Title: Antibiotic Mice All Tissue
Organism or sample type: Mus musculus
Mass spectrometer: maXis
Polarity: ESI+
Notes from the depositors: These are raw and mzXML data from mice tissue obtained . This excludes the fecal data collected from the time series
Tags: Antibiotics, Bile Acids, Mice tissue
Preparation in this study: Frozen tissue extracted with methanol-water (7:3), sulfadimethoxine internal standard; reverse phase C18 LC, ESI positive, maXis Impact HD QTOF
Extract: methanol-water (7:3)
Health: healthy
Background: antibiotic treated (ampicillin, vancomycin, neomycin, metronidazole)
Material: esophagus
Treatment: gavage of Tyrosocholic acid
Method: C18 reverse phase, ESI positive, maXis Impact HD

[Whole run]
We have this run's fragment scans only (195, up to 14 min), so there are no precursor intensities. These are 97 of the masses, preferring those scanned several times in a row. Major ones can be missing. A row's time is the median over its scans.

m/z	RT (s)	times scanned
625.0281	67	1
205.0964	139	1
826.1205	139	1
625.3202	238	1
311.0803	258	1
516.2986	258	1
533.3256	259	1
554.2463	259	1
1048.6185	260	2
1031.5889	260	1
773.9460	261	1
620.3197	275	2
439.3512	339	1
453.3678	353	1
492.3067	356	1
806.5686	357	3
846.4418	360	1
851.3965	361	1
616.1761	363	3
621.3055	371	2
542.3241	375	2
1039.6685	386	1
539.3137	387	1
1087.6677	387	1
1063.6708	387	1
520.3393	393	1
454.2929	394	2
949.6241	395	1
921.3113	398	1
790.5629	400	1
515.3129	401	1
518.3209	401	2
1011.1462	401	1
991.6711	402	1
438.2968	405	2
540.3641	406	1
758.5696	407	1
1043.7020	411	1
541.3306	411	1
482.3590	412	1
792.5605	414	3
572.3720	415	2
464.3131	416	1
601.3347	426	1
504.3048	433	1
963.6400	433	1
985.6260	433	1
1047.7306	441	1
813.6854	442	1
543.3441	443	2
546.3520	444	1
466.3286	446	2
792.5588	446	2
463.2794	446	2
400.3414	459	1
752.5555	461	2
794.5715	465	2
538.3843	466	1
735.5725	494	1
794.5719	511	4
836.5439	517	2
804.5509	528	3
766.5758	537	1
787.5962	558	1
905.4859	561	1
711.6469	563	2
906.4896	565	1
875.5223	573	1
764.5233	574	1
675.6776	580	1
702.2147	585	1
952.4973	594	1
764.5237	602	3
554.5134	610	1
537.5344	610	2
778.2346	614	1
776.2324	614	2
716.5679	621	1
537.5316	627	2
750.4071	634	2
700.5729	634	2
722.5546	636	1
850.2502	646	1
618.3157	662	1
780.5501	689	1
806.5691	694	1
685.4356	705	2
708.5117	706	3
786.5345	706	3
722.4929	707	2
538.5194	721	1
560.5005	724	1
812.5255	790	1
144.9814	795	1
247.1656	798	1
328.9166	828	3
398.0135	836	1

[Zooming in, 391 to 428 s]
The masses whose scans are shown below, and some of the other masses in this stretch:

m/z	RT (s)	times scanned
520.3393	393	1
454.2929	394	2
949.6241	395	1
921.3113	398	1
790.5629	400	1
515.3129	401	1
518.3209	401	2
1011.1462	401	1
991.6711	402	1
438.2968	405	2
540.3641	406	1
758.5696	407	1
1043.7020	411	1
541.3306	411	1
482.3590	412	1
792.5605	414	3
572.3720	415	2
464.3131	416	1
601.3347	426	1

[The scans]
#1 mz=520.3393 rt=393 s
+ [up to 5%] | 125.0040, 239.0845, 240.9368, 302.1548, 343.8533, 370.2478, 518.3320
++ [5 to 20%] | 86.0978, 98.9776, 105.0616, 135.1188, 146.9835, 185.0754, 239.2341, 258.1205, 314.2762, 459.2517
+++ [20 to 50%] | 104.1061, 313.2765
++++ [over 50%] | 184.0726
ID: Tentatively the lipid LPC 18:2 (C26H50NO7P, [M+H]+). This ion alone may not settle the call. Confidence 0.56.
Annotated peaks: 104.1061 C5H14NO+ | 146.9835 C4H4O4P+ | 370.2478 C20H37NO3P+

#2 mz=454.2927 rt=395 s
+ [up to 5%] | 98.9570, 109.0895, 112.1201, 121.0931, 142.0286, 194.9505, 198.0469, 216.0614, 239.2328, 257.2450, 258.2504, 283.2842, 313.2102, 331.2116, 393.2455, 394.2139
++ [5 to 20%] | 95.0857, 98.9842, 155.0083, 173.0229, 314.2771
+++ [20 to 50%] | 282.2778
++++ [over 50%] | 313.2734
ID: Level 3: LPE 16:0 | C21H44NO7P | [M+H]+.
Annotated peaks: 95.0857 C7H11+ | 98.9842 H4O4P+ | 282.2778 C18H36NO+ | 313.2102 C14H34O5P+ | 313.2734 C19H37O3+

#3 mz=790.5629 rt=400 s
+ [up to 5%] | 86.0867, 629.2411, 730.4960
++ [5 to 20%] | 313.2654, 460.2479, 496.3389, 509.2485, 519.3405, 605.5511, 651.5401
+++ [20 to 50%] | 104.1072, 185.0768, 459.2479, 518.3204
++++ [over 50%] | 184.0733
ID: Tentatively the lipid PC 34:2;O2 (C42H80NO10P, [M+H]+). This scan alone may not settle the call. Confidence 0.56.
Annotated peaks: 104.1072 C5H14NO+ | 459.2479 C23H40O7P+ | 496.3389 C24H51NO7P+ | 509.2485 C23H42O10P+ | 518.3204 C26H49NO7P+ | 519.3405 C27H52O7P+ | 605.5511 C39H73O4+ | 730.4960 C39H73NO9P+

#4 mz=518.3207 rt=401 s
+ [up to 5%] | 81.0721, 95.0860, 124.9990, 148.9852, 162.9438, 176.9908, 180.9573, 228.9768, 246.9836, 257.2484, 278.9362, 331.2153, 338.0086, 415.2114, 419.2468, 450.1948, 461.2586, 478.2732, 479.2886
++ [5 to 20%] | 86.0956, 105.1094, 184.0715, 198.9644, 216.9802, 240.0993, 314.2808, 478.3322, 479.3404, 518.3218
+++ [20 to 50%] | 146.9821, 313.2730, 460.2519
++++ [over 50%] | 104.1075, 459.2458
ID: C24H50NO7P, [M+Na]+: LPC 16:0 or an isomer (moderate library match). Compound class: lysophosphatidylcholine.
Annotated peaks: 86.0956 C5H12N+ | 95.0860 C7H11+ | 104.1075 C5H14NO+ | 146.9821 C2H5NaO4P+ | 176.9908 C3H7NaO5P+ | 313.2730 C19H37O3+ | 459.2458 C21H41NaO7P+ | 518.3218 C24H50NNaO7P+ precursor

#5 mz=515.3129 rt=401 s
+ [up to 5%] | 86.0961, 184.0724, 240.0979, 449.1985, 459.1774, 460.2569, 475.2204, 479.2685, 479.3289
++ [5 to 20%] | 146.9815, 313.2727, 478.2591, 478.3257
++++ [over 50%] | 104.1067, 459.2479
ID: Neutral losses: C4H8 to 459.2479. Fragments with one fitting formula: 104.1067 C5H14NO+. Commonly read as 104.1067 (choline), though other structures fit. No formula scored well. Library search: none.

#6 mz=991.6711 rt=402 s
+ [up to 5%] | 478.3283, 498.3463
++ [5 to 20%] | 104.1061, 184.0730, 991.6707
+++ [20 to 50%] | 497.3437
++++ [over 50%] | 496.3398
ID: Appears at about the same time as scan 4, and the two masses fit one molecule, C24H50NO7P, as [M+Na]+ there and [2M+H]+ here. So this ion is probably C48H101N2O14P2+.
Annotated peaks: 104.1061 C5H14NO+ | 991.6707 C48H101N2O14P2+ precursor

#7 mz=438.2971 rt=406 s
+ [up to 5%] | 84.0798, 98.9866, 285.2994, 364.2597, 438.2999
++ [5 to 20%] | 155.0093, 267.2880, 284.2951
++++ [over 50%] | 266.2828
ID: [M+H]+ of LPE O-16:1, C21H44NO6P; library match, given at the level the spectrum supports. (ether lysophosphatidylethanolamine).
Annotated peaks: 84.0798 C5H10N+ | 155.0093 C3H8O5P+ | 266.2828 C18H36N+ | 284.2951 C18H38NO+ | 364.2597 C18H39NO4P+ | 438.2999 C21H45NO6P+ precursor

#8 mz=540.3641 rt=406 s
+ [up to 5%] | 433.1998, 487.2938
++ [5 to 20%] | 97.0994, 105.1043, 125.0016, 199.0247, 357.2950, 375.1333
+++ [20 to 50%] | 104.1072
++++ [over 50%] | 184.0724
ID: Tentatively the lipid LPC 18:0;O (C26H54NO8P, [M+H]+). This scan alone may not settle the call. Confidence 0.56.
Annotated peaks: 104.1072 C5H14NO+

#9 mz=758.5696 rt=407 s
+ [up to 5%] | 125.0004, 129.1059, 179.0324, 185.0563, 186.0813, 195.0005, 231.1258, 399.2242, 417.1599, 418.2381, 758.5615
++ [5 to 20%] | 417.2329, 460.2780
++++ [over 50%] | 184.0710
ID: Level 3: PC 34:2 | C42H80NO8P | [M+H]+.
Annotated peaks: 460.2780 C23H43NO6P+ | 758.5615 C42H81NO8P+ precursor

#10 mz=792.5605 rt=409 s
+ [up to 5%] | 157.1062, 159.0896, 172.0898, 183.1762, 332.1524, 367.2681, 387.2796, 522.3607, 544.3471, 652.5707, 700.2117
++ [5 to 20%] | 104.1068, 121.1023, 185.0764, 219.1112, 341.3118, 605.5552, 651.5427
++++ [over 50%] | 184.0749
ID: Neutral losses: C2H8NO4P to 651.5427. Fragments with one fitting formula: 104.1068 C5H14NO+. No formula scored well. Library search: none.

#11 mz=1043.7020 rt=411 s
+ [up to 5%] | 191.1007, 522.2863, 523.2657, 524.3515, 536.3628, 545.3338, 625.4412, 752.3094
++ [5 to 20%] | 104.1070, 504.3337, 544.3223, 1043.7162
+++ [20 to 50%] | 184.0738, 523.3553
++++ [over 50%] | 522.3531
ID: Composition C52H105N2O14P2+; not identified further. Much of the strong signal is not assigned to this ion.

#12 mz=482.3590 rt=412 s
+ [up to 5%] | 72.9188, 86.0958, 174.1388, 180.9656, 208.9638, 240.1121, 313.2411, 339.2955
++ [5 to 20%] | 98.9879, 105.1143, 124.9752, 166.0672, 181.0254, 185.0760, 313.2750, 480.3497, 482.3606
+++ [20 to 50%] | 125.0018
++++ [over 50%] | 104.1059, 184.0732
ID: C24H52NO6P, [M+H]+: LPC O-16:0 or an isomer (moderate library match). (ether lysophosphatidylcholine).
Annotated peaks: 86.0958 C5H12N+ | 104.1059 C5H14NO+ | 482.3606 C24H53NO6P+ precursor

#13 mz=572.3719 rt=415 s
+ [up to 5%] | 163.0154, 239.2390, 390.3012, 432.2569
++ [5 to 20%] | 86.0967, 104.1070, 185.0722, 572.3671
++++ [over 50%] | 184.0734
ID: lysophosphatidylcholine; LPC 22:4; C30H54NO7P; [M+H]+.
Annotated peaks: 86.0967 C5H12N+ | 104.1070 C5H14NO+ | 572.3671 C30H55NO7P+ precursor

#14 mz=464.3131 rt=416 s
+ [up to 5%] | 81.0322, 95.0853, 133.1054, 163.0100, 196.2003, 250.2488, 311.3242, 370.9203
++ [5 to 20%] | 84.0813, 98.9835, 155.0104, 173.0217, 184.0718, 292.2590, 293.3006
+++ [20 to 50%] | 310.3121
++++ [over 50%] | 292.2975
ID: C23H47NO6P+; most likely C23H46NO6P as [M+H]+. No structure assigned. Confidence 0.95. Class: Glycerophospholipids.
Ranked candidates for C23H46NO6P [M+H]+: 0.14 CCCCCC=CCC=CCCCCCCCCNCCOP(=O)(O)OCC(O)CO (in silico) | 0.86 other
Annotated peaks: 84.0813 C5H10N+ | 98.9835 H4O4P+ | 155.0104 C3H8O5P+ | 292.2975 C20H38N+

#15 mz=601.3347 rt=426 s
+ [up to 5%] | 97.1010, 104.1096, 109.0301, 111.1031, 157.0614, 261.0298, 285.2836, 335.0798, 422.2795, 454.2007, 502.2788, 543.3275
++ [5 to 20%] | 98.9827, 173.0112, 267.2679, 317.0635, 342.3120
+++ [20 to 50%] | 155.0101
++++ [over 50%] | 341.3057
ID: Likely the lipid LPI 18:0 (C27H53O12P, [M+H]+). Confidence 0.76.
Annotated peaks: 97.1010 C7H13+ | 98.9827 H4O4P+ | 155.0101 C3H8O5P+ | 261.0298 C13H10O4P+ | 267.2679 C18H35O+ | 341.3057 C21H41O3+

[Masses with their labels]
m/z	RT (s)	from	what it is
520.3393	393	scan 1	tentatively LPC 18:2, C26H50NO7P [M+H]+
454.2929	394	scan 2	LPE 16:0, C21H44NO7P [M+H]+
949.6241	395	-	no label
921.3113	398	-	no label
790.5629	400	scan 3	tentatively PC 34:2;O2, C42H80NO10P [M+H]+
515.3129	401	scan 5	no label
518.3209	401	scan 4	tentatively LPC 16:0 or an isomer, C24H50NO7P [M+Na]+
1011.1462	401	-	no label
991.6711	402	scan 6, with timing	probably [2M+H]+ of the molecule that gives 518.3209 (tentatively LPC 16:0 or an isomer)
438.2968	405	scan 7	putatively LPE O-16:1, C21H44NO6P [M+H]+
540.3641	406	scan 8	tentatively LPC 18:0;O, C26H54NO8P [M+H]+
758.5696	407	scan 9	PC 34:2, C42H80NO8P [M+H]+
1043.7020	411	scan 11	probably C52H105N2O14P2+ (the spectrum may be mixed)
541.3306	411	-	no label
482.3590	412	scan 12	tentatively LPC O-16:0 or an isomer, C24H52NO6P [M+H]+
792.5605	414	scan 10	no label
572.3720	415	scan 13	LPC 22:4, C30H54NO7P [M+H]+
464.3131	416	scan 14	probably C23H46NO6P [M+H]+
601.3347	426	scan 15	likely LPI 18:0, C27H53O12P [M+H]+

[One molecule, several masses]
- At 401 s, 2 masses probably come from one molecule, tentatively LPC 16:0 or an isomer (C24H50NO7P): 518.3209 [M+Na]+ and 991.6711 [2M+H]+.